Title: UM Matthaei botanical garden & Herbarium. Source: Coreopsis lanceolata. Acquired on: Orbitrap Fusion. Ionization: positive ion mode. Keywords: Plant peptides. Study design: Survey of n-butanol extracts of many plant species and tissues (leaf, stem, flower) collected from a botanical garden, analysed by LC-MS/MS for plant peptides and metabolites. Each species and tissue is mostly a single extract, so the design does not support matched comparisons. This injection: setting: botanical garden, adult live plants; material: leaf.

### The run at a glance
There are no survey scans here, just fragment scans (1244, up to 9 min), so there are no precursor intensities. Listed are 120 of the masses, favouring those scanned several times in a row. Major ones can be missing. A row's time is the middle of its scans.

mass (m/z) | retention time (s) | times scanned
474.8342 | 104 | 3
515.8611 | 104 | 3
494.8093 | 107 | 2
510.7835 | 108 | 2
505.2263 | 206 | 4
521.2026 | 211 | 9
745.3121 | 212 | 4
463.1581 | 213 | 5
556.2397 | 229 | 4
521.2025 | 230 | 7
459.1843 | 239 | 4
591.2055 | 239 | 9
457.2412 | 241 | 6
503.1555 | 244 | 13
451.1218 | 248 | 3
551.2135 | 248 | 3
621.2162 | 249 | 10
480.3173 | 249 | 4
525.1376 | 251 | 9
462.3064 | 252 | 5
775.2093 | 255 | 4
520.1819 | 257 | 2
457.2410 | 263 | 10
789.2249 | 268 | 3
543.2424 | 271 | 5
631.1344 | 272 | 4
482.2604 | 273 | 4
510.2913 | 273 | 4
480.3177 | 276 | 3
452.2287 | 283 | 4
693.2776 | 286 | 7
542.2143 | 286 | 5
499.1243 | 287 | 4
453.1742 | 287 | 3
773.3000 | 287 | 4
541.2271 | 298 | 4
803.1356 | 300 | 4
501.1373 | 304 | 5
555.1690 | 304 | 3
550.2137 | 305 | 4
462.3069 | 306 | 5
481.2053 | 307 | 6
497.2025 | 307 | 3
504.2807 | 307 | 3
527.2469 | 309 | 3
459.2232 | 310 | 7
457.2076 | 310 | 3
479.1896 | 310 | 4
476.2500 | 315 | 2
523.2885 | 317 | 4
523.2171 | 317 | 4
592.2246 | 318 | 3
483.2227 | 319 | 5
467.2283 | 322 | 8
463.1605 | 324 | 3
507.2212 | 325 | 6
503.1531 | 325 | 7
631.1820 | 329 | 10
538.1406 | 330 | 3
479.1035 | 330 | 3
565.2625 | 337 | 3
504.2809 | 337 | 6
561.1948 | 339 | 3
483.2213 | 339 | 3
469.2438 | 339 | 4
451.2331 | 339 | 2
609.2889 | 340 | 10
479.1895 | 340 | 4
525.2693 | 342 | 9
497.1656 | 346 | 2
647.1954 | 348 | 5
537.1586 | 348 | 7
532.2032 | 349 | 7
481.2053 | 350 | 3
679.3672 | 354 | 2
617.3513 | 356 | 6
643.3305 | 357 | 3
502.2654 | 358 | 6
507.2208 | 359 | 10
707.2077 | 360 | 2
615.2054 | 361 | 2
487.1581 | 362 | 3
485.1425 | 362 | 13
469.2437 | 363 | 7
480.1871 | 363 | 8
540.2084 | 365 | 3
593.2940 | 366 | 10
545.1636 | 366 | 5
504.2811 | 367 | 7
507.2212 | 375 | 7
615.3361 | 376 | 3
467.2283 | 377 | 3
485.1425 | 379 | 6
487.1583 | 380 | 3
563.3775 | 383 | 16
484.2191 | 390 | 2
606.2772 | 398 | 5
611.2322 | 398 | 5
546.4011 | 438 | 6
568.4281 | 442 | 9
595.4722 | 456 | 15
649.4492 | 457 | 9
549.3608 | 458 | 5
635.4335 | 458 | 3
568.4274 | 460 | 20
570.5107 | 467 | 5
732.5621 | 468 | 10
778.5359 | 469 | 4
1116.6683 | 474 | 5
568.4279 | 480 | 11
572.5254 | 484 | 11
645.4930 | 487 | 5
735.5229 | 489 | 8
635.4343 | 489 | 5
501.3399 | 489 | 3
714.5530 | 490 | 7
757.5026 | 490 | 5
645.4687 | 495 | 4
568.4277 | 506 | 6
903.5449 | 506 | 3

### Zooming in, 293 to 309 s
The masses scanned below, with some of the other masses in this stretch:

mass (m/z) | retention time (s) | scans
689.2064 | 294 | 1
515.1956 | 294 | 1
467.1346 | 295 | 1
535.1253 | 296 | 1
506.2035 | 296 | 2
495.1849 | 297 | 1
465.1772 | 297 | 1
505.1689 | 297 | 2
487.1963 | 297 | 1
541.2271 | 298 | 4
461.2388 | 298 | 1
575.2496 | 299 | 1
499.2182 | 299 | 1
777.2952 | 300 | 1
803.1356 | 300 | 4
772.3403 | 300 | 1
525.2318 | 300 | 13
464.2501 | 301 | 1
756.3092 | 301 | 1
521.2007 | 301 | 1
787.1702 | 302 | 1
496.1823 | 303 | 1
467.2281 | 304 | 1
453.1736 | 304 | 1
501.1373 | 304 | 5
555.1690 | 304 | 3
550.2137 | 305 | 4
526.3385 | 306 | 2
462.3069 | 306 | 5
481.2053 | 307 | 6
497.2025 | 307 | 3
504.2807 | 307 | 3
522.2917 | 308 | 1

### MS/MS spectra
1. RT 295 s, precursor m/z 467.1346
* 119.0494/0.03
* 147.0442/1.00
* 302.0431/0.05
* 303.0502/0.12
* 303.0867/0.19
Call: Ion formula probably C25H23O9+. Confidence 0.87.
Assigned peaks: 303.0867: C16H15O6+; 303.0502: C15H11O7+; 147.0442: C9H7O2+

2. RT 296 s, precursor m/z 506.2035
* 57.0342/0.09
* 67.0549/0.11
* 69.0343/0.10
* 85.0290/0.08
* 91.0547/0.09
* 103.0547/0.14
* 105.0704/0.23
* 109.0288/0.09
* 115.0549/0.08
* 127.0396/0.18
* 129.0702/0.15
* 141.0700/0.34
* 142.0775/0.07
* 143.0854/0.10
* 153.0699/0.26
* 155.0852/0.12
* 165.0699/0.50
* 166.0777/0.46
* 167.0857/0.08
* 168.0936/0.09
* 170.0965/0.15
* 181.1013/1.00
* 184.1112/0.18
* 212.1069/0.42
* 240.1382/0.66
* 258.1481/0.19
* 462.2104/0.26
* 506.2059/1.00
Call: Ion formula probably C25H32NO10+. Another ion of the same compound would help confirm this. Confidence 0.67.
Assigned peaks: 506.2059: C25H32NO10+ (precursor); 258.1481: C16H20NO2+; 240.1382: C16H18NO+; 212.1069: C14H14NO+; 181.1013: C14H13+; 170.0965: C12H12N+; 167.0857: C13H11+; 166.0777: C13H10+•; 165.0699: C13H9+; 155.0852: C12H11+; 153.0699: C12H9+; 143.0854: C11H11+; 141.0700: C11H9+; 129.0702: C10H9+; 127.0396: C6H7O3+; 115.0549: C9H7+; 109.0288: C6H5O2+; 105.0704: C8H9+; 103.0547: C8H7+; 91.0547: C7H7+; 85.0290: C4H5O2+; 69.0343: C4H5O+; 67.0549: C5H7+; 57.0342: C3H5O+

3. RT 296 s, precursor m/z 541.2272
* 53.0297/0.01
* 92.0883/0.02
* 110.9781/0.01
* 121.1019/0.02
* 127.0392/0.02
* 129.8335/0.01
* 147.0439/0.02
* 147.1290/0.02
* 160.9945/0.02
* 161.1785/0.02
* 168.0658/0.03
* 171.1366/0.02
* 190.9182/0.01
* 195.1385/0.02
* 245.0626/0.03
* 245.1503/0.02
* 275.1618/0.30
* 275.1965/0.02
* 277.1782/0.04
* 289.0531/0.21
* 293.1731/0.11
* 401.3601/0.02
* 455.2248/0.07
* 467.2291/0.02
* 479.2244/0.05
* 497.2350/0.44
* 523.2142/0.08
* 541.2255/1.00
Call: Ion formula probably C24H38NaO12+. Confidence 0.51.
Assigned peaks: 541.2255: C24H38NaO12+ (precursor); 523.2142: C24H36NaO11+ (loss of H2O); 497.2350: C23H38NaO10+ (loss of CO2); 479.2244: C23H36NaO9+ (loss of CH2O3); 467.2291: C24H35O9+; 455.2248: C21H36NaO9+ (loss of C3H2O3); 293.1731: C15H26NaO4+; 289.0531: C9H14NaO9+; 277.1782: C15H26NaO3+; 275.1618: C15H24NaO3+; 245.0626: C8H14NaO7+; 195.1385: C12H19O2+; 147.0439: C9H7O2+

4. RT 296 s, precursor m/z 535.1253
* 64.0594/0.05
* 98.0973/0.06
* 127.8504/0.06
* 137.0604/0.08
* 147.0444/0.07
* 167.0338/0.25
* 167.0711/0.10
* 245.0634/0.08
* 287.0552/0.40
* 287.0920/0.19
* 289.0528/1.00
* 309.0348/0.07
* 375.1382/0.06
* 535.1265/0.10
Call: Low-mass fragments fit 167.0711 C9H11O3+, 98.0973 C6H12N+.

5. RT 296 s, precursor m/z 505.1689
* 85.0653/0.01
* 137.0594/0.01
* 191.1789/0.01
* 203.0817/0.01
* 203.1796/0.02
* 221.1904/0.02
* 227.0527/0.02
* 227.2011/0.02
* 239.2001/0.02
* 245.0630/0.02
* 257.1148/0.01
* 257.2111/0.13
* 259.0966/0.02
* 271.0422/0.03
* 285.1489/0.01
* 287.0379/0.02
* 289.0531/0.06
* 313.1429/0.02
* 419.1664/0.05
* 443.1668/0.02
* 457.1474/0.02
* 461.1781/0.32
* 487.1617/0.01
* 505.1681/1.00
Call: Ion C23H30NaO11+, likely [M+Na]+ of C23H30O11; structure open. Confidence 0.83.
Assigned peaks: 505.1681: C23H30NaO11+ (precursor); 461.1781: C22H30NaO9+ (loss of CO2); 457.1474: C22H26NaO9+ (loss of CH4O2); 443.1668: C22H28NaO8+ (loss of CH2O3); 419.1664: C20H28NaO8+ (loss of C3H2O3); 289.0531: C9H14NaO9+; 287.0379: C9H12NaO9+; 285.1489: C18H21O3+; 271.0422: C9H12NaO8+; 259.0966: C15H15O4+; 257.1148: C14H18NaO3+; 245.0630: C8H14NaO7+; 239.2001: C15H27O2+; 227.0527: C8H12NaO6+; 221.1904: C15H25O+; 203.1796: C15H23+

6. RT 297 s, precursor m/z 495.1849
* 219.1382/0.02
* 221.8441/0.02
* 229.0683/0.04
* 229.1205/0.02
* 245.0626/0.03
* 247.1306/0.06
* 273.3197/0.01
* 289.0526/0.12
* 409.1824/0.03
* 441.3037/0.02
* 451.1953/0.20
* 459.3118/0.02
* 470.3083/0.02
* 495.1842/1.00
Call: Ion C22H32NaO11+, likely [M+Na]+ of C22H32O11; structure open. Confidence 0.96.
Assigned peaks: 495.1842: C22H32NaO11+ (precursor); 451.1953: C21H32NaO9+ (loss of CO2); 409.1824: C19H30NaO8+ (loss of C3H2O3); 289.0526: C9H14NaO9+; 247.1306: C13H20NaO3+; 245.0626: C8H14NaO7+; 229.1205: C13H18NaO2+; 229.0683: C8H14NaO6+; 219.1382: C14H19O2+

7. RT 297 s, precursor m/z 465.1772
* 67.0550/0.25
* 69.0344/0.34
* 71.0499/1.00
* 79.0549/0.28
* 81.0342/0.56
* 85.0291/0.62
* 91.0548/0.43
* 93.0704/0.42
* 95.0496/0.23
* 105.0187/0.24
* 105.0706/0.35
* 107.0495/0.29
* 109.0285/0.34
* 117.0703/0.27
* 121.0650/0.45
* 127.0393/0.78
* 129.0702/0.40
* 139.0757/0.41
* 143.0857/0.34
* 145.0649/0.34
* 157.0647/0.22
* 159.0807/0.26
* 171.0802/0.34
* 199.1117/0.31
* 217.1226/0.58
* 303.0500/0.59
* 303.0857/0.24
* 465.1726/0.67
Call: Low-mass fragments fit 143.0857 C11H11+, 129.0702 C10H9+, 127.0393 C6H7O3+, 121.0650 C8H9O+, 117.0703 C9H9+, 107.0495 C7H7O+, 105.0706 C8H9+, 105.0187 C3H5O4+, 95.0496 C6H7O+, 93.0704 C7H9+, 91.0548 C7H7+, 85.0291 C4H5O2+, 81.0342 C5H5O+, 79.0549 C6H7+, 71.0499 C4H7O+, 69.0344 C4H5O+, 67.0550 C5H7+. Commonly read as 91.0548 (benzyl or tropylium), though other structures fit. Tentative formulas, best first: C24H25N4O6+, score 0.49; C23H29O10+, score 0.29. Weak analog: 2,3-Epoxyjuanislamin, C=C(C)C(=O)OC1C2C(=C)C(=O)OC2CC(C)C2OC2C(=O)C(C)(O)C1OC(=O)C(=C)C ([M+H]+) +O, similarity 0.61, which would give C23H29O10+.

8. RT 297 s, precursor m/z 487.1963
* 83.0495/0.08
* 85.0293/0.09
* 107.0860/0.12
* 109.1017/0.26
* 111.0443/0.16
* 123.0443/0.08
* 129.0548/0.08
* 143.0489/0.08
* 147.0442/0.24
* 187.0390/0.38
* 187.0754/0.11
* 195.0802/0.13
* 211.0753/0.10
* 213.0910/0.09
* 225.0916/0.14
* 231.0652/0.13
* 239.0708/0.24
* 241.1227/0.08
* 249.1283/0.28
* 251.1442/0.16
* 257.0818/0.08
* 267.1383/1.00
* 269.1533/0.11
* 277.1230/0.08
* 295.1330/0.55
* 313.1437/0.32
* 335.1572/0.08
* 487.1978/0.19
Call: Ion formula probably C26H31O9+. This scan alone may not settle the call. Confidence 0.77.
Assigned peaks: 487.1978: C26H31O9+ (precursor); 313.1437: C19H21O4+; 295.1330: C19H19O3+; 277.1230: C19H17O2+; 269.1533: C18H21O2+; 267.1383: C18H19O2+; 257.0818: C15H13O4+; 251.1442: C18H19O+; 249.1283: C18H17O+; 241.1227: C16H17O2+; 239.0708: C15H11O3+; 231.0652: C13H11O4+; 225.0916: C15H13O2+; 213.0910: C14H13O2+; 211.0753: C14H11O2+; 195.0802: C14H11O+; 187.0754: C12H11O2+; 187.0390: C11H7O3+; 147.0442: C9H7O2+; 143.0489: C10H7O+; 129.0548: C6H9O3+; 123.0443: C7H7O2+; 111.0443: C6H7O2+; 109.1017: C8H13+; 107.0860: C8H11+; 85.0293: C4H5O2+; 83.0495: C5H7O+

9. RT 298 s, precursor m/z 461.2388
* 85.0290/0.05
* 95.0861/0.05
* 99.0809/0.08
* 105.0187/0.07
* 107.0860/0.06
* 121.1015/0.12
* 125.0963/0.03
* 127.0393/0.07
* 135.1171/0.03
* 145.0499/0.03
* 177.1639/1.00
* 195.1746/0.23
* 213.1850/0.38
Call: Composition C22H37O10+; not identified further. Confidence 1.00.
Assigned peaks: 213.1850: C13H25O2+; 195.1746: C13H23O+; 177.1639: C13H21+; 127.0393: C6H7O3+; 121.1015: C9H13+; 107.0860: C8H11+; 105.0187: C3H5O4+; 99.0809: C6H11O+; 95.0861: C7H11+; 85.0290: C4H5O2+

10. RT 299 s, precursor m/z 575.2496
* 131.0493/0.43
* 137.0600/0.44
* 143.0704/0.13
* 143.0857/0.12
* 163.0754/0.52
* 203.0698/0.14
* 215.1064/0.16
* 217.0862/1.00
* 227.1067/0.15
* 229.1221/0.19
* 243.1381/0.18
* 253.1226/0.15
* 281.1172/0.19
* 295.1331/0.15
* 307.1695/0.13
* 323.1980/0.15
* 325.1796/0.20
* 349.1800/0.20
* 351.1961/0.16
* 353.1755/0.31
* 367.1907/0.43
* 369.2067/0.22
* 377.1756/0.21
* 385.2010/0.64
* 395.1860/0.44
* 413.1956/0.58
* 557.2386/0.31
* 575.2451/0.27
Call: Composition C30H39O11+; not identified further. Confidence 0.94.
Assigned peaks: 575.2451: C30H39O11+ (precursor); 557.2386: C30H37O10+ (loss of H2O); 413.1956: C24H29O6+; 395.1860: C24H27O5+; 385.2010: C23H29O5+; 377.1756: C24H25O4+; 369.2067: C23H29O4+; 367.1907: C23H27O4+; 353.1755: C22H25O4+; 351.1961: C23H27O3+; 349.1800: C23H25O3+; 325.1796: C21H25O3+; 307.1695: C21H23O2+; 295.1331: C19H19O3+; 281.1172: C18H17O3+; 253.1226: C17H17O2+; 243.1381: C16H19O2+; 229.1221: C15H17O2+; 227.1067: C15H15O2+; 217.0862: C13H13O3+; 215.1064: C14H15O2+; 203.0698: C12H11O3+; 163.0754: C10H11O2+; 143.0857: C11H11+; 143.0704: C7H11O3+; 137.0600: C8H9O2+; 131.0493: C9H7O+

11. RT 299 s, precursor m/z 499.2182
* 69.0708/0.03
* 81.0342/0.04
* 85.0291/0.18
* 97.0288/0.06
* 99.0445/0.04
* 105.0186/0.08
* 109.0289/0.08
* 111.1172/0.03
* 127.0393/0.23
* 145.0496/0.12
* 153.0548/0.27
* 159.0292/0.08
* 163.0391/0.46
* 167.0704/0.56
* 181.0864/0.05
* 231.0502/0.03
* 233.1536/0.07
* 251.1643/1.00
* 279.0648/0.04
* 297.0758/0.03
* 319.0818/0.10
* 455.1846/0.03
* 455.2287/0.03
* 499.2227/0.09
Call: Ion formula probably C24H35O11+. Confidence 0.76.
Assigned peaks: 499.2227: C24H35O11+ (precursor); 251.1643: C15H23O3+; 233.1536: C15H21O2+; 181.0864: C10H13O3+; 167.0704: C9H11O3+; 163.0391: C9H7O3+; 159.0292: C6H7O5+; 153.0548: C8H9O3+; 145.0496: C6H9O4+; 127.0393: C6H7O3+; 109.0289: C6H5O2+; 105.0186: C3H5O4+; 97.0288: C5H5O2+; 85.0291: C4H5O2+

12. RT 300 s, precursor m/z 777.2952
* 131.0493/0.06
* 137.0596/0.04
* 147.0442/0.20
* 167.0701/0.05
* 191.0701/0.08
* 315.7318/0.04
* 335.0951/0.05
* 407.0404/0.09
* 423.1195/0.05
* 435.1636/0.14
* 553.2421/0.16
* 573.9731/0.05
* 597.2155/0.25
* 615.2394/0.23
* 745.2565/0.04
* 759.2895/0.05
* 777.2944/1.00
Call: Ion formula probably C36H50NaO17+. This scan alone may not settle the call. Confidence 0.79.
Assigned peaks: 777.2944: C36H50NaO17+ (precursor); 615.2394: C30H40NaO12+; 597.2155: C26H38NaO14+; 407.0404: C21H11O9+; 335.0951: C11H20NaO10+; 191.0701: C11H11O3+; 167.0701: C9H11O3+; 147.0442: C9H7O2+; 137.0596: C8H9O2+; 131.0493: C9H7O+

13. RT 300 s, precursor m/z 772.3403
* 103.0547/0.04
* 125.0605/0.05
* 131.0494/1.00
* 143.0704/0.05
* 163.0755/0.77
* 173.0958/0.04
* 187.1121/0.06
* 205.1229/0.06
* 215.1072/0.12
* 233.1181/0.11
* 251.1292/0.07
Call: Ion formula probably C36H54NO17+. Another ion of the same compound would help confirm this. Confidence 0.76.
Assigned peaks: 251.1292: C14H19O4+; 233.1181: C14H17O3+; 215.1072: C14H15O2+; 205.1229: C13H17O2+; 187.1121: C13H15O+; 163.0755: C10H11O2+; 143.0704: C7H11O3+; 131.0494: C9H7O+; 125.0605: C7H9O2+; 103.0547: C8H7+

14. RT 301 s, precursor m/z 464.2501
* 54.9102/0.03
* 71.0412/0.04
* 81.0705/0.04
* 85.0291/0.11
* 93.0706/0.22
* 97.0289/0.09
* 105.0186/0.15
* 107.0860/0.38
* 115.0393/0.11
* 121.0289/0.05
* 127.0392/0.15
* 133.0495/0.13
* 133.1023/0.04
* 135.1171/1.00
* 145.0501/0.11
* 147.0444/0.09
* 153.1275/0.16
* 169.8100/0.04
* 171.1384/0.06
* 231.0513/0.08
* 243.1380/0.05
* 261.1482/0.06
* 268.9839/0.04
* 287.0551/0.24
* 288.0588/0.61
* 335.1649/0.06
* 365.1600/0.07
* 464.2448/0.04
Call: Ion C21H38NO10+, likely [M+NH4]+ of C21H34O10; structure open. Confidence 0.94. Class: Prenol lipids.
Assigned peaks: 464.2448: C21H38NO10+ (precursor); 365.1600: C19H25O7+; 243.1380: C16H19O2+; 231.0513: C9H11O7+; 171.1384: C10H19O2+; 153.1275: C10H17O+; 147.0444: C9H7O2+; 145.0501: C6H9O4+; 135.1171: C10H15+; 133.1023: C10H13+; 133.0495: C5H9O4+; 127.0392: C6H7O3+; 121.0289: C7H5O2+; 115.0393: C5H7O3+; 107.0860: C8H11+; 105.0186: C3H5O4+; 97.0289: C5H5O2+; 93.0706: C7H9+; 85.0291: C4H5O2+; 81.0705: C6H9+
Possible structures for C21H34O10 [M+NH4]+ (probability): 0.08 CC1(C)C2C=C(COC3OC(COC4OCC(O)(CO)C4O)C(O)C(O)C3O)CC1C2; 0.05 CC1(C)C2CC=C(COC3OC(COC4OC(CO)C(O)C4O)C(O)C(O)C3O)C1C2; 0.87 not listed

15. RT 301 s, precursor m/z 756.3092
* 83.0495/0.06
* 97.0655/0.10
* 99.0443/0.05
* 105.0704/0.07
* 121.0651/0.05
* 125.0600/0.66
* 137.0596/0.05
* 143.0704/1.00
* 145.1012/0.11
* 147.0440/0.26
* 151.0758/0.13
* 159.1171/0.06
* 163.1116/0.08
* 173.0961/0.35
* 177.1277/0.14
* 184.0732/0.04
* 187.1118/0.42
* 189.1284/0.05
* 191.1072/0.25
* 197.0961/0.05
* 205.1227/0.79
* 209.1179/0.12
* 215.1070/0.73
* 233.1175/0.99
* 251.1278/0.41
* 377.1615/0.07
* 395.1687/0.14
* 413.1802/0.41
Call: Ion C35H50NO17+, likely [M+NH4]+ of C35H46O17; structure open. Confidence 0.78.
Assigned peaks: 413.1802: C20H29O9+; 395.1687: C30H21N+•; 377.1615: C20H25O7+; 251.1278: C14H19O4+; 233.1175: C14H17O3+; 215.1070: C14H15O2+; 209.1179: C12H17O3+; 205.1227: C13H17O2+; 197.0961: C14H13O+; 191.1072: C12H15O2+; 189.1284: C13H17O+; 187.1118: C13H15O+; 177.1277: C12H17O+; 173.0961: C12H13O+; 163.1116: C11H15O+; 159.1171: C12H15+; 151.0758: C9H11O2+; 147.0440: C9H7O2+; 145.1012: C11H13+; 143.0704: C7H11O3+; 137.0596: C8H9O2+; 125.0600: C7H9O2+; 121.0651: C8H9O+; 105.0704: C8H9+; 99.0443: C5H7O2+; 97.0655: C6H9O+; 83.0495: C5H7O+

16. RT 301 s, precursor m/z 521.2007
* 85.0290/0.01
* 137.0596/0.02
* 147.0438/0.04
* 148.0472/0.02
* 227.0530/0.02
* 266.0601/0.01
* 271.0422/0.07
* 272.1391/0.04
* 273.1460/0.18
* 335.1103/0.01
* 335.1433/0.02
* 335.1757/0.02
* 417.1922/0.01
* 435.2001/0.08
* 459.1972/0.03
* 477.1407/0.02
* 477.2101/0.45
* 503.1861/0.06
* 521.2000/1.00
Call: Ion C24H34NaO11+, likely [M+Na]+ of C24H34O11; structure open. Confidence 0.91. Class: Prenol lipids.
Assigned peaks: 521.2000: C24H34NaO11+ (precursor); 477.2101: C23H34NaO9+ (loss of CO2); 435.2001: C21H32NaO8+ (loss of C3H2O3); 273.1460: C15H22NaO3+; 271.0422: C9H12NaO8+; 227.0530: C8H12NaO6+; 147.0438: C9H7O2+

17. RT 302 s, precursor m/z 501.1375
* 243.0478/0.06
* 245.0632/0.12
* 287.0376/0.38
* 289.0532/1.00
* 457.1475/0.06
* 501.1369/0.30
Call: Ion C23H26NaO11+, likely [M+Na]+ of C23H26O11; structure open. Confidence 0.99.
Assigned peaks: 501.1369: C23H26NaO11+ (precursor); 457.1475: C22H26NaO9+ (loss of CO2); 289.0532: C9H14NaO9+; 287.0376: C9H12NaO9+; 245.0632: C8H14NaO7+; 243.0478: C8H12NaO7+

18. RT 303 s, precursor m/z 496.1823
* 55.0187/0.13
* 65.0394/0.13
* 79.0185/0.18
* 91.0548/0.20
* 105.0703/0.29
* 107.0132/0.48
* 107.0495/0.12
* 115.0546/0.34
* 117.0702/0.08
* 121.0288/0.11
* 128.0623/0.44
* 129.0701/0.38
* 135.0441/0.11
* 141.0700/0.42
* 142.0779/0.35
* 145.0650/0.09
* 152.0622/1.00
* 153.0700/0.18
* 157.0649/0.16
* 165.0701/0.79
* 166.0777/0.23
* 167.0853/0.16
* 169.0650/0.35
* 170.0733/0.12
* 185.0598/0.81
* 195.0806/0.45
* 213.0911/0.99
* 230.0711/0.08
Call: Appears at about the same time as scan 17, and the two masses fit one molecule, C23H26O11, as [M+Na]+ there and [M+NH4]+ here. That would make the ion C23H30NO11+.
Assigned peaks: 213.0911: C14H13O2+; 195.0806: C14H11O+; 185.0598: C12H9O2+; 170.0733: C12H10O+•; 169.0650: C12H9O+; 167.0853: C13H11+; 166.0777: C13H10+•; 165.0701: C13H9+; 157.0649: C11H9O+; 153.0700: C12H9+; 152.0622: C12H8+•; 145.0650: C10H9O+; 142.0779: C11H10+•; 141.0700: C11H9+; 135.0441: C8H7O2+; 129.0701: C10H9+; 128.0623: C10H8+•; 121.0288: C7H5O2+; 117.0702: C9H9+; 115.0546: C9H7+; 107.0495: C7H7O+; 105.0703: C8H9+; 91.0548: C7H7+; 79.0185: C5H3O+; 65.0394: C5H5+; 55.0187: C3H3O+

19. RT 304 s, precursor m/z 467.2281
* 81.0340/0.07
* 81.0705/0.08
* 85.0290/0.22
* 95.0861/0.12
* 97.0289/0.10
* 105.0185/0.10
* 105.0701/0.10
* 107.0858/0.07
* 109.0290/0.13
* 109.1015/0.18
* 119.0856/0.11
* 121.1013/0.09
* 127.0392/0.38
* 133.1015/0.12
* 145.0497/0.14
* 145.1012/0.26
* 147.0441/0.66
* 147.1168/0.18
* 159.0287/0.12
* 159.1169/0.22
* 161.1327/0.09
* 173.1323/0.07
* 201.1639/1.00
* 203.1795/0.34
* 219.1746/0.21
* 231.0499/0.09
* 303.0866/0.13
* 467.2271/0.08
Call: Ion formula probably C24H35O9+. This scan alone may not settle the call. Confidence 0.76.
Assigned peaks: 467.2271: C24H35O9+ (precursor); 231.0499: C9H11O7+; 219.1746: C15H23O+; 203.1795: C15H23+; 201.1639: C15H21+; 173.1323: C13H17+; 161.1327: C12H17+; 159.1169: C12H15+; 159.0287: C6H7O5+; 147.1168: C11H15+; 147.0441: C9H7O2+; 145.1012: C11H13+; 145.0497: C6H9O4+; 133.1015: C10H13+; 127.0392: C6H7O3+; 121.1013: C9H13+; 119.0856: C9H11+; 109.1015: C8H13+; 109.0290: C6H5O2+; 107.0858: C8H11+; 105.0701: C8H9+; 105.0185: C3H5O4+; 97.0289: C5H5O2+; 95.0861: C7H11+; 85.0290: C4H5O2+; 81.0705: C6H9+; 81.0340: C5H5O+

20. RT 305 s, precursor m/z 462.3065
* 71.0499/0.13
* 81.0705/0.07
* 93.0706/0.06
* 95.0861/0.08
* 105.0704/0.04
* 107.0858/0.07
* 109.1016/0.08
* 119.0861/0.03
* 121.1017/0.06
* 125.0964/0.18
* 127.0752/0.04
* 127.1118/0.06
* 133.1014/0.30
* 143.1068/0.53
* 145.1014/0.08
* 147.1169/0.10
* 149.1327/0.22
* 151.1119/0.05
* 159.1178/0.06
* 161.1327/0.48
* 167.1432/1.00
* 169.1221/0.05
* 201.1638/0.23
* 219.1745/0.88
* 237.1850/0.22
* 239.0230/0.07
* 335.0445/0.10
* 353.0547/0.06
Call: Ion C23H44NO8+, likely [M+NH4]+ of C23H40O8; structure open. Confidence 0.81.
Assigned peaks: 237.1850: C15H25O2+; 219.1745: C15H23O+; 201.1638: C15H21+; 169.1221: C10H17O2+; 167.1432: C11H19O+; 161.1327: C12H17+; 159.1178: C12H15+; 151.1119: C10H15O+; 149.1327: C11H17+; 147.1169: C11H15+; 145.1014: C11H13+; 143.1068: C8H15O2+; 133.1014: C10H13+; 127.1118: C8H15O+; 125.0964: C8H13O+; 121.1017: C9H13+; 109.1016: C8H13+; 107.0858: C8H11+; 105.0704: C8H9+; 95.0861: C7H11+; 93.0706: C7H9+; 81.0705: C6H9+; 71.0499: C4H7O+

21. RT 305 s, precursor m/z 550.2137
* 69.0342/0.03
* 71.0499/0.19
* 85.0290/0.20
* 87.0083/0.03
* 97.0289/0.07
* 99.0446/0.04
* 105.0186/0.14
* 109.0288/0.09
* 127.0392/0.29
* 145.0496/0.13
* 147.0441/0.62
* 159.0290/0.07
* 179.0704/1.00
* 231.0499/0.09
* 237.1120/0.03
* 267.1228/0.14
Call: Ion C23H36NO14+, likely [M+NH4]+ of C23H32O14; structure open. Confidence 0.97.
Assigned peaks: 267.1228: C14H19O5+; 231.0499: C9H11O7+; 179.0704: C10H11O3+; 159.0290: C6H7O5+; 147.0441: C9H7O2+; 145.0496: C6H9O4+; 127.0392: C6H7O3+; 109.0288: C6H5O2+; 105.0186: C3H5O4+; 97.0289: C5H5O2+; 85.0290: C4H5O2+; 71.0499: C4H7O+

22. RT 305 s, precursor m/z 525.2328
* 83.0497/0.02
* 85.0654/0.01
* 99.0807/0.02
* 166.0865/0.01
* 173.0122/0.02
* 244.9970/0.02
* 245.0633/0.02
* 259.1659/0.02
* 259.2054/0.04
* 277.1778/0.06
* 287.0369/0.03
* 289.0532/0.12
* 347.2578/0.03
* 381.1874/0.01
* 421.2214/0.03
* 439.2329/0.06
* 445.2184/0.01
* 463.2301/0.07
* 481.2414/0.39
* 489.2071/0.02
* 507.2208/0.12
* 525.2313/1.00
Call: Ion C24H38NaO11+, likely [M+Na]+ of C24H38O11; structure open. Confidence 0.95.
Assigned peaks: 525.2313: C24H38NaO11+ (precursor); 507.2208: C24H36NaO10+ (loss of H2O); 481.2414: C23H38NaO9+ (loss of CO2); 463.2301: C23H36NaO8+ (loss of CH2O3); 289.0532: C9H14NaO9+; 287.0369: C9H12NaO9+; 277.1778: C15H26NaO3+; 259.2054: C18H27O+; 245.0633: C8H14NaO7+; 99.0807: C6H11O+; 83.0497: C5H7O+

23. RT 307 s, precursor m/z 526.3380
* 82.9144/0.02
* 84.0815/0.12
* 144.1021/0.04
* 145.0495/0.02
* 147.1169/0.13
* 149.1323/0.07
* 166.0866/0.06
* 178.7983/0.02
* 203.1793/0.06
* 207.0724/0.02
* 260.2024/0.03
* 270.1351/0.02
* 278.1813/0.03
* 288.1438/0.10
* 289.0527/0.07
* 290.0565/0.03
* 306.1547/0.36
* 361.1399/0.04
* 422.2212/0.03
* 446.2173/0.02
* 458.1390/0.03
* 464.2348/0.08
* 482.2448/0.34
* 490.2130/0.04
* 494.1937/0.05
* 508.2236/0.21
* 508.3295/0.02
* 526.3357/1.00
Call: Ion formula probably C28H48NO8+. This scan alone may not settle the call. Confidence 0.73.
Assigned peaks: 526.3357: C28H48NO8+ (precursor); 508.3295: C28H46NO7+ (loss of H2O); 306.1547: C13H24NO7+; 288.1438: C13H22NO6+; 270.1351: C13H20NO5+; 260.2024: C17H26NO+; 203.1793: C15H23+; 166.0866: C9H12NO2+; 149.1323: C11H17+; 147.1169: C11H15+; 145.0495: C6H9O4+; 144.1021: C7H14NO2+; 84.0815: C5H10N+

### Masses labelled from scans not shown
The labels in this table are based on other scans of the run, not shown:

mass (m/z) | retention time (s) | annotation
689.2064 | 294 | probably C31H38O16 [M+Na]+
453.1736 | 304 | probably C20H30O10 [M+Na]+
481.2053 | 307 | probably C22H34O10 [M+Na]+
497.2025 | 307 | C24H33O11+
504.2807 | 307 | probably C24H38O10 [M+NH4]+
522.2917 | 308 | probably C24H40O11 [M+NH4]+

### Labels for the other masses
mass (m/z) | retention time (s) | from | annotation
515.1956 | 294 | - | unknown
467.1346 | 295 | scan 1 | tentatively C25H23O9+
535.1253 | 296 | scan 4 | unknown
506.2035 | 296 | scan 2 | tentatively C25H32NO10+
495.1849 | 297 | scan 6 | probably C22H32O11 [M+Na]+
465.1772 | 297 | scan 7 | unknown
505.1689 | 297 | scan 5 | probably C23H30O11 [M+Na]+
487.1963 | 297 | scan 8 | tentatively C26H31O9+
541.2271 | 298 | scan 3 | tentatively C24H38NaO12+
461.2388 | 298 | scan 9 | C22H37O10+
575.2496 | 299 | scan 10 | C30H39O11+
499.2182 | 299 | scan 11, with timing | probably [M+H]+ of the molecule that gives 521.2007 (C24H34O11)
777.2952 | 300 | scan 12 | tentatively C36H50NaO17+
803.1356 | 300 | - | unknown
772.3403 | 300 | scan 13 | tentatively C36H54NO17+
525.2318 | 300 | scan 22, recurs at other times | probably C24H38O11 [M+Na]+ (perhaps background, or a peak's tail)
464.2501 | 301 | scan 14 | probably C21H34O10 [M+NH4]+
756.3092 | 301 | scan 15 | probably C35H46O17 [M+NH4]+
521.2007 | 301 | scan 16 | probably C24H34O11 [M+Na]+
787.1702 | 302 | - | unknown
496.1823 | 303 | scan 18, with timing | probably [M+NH4]+ of the molecule that gives 501.1373 (C23H26O11)
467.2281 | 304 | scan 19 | tentatively C24H35O9+
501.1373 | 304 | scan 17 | probably C23H26O11 [M+Na]+
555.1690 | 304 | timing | probably [M+Na]+ of the molecule that gives 550.2137 (C23H32O14)
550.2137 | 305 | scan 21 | probably C23H32O14 [M+NH4]+
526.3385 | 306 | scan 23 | tentatively C28H48NO8+
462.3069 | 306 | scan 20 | probably C23H40O8 [M+NH4]+

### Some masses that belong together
- At 301 s, 2 masses probably come from one molecule, C24H34O11: 521.2007 [M+Na]+ and 499.2182 [M+H]+.
- At 304 s, 2 masses probably come from one molecule, C23H26O11: 501.1373 [M+Na]+ and 496.1823 [M+NH4]+.
- At 305 s, 2 masses probably come from one molecule, C23H32O14: 550.2137 [M+NH4]+ and 555.1690 [M+Na]+.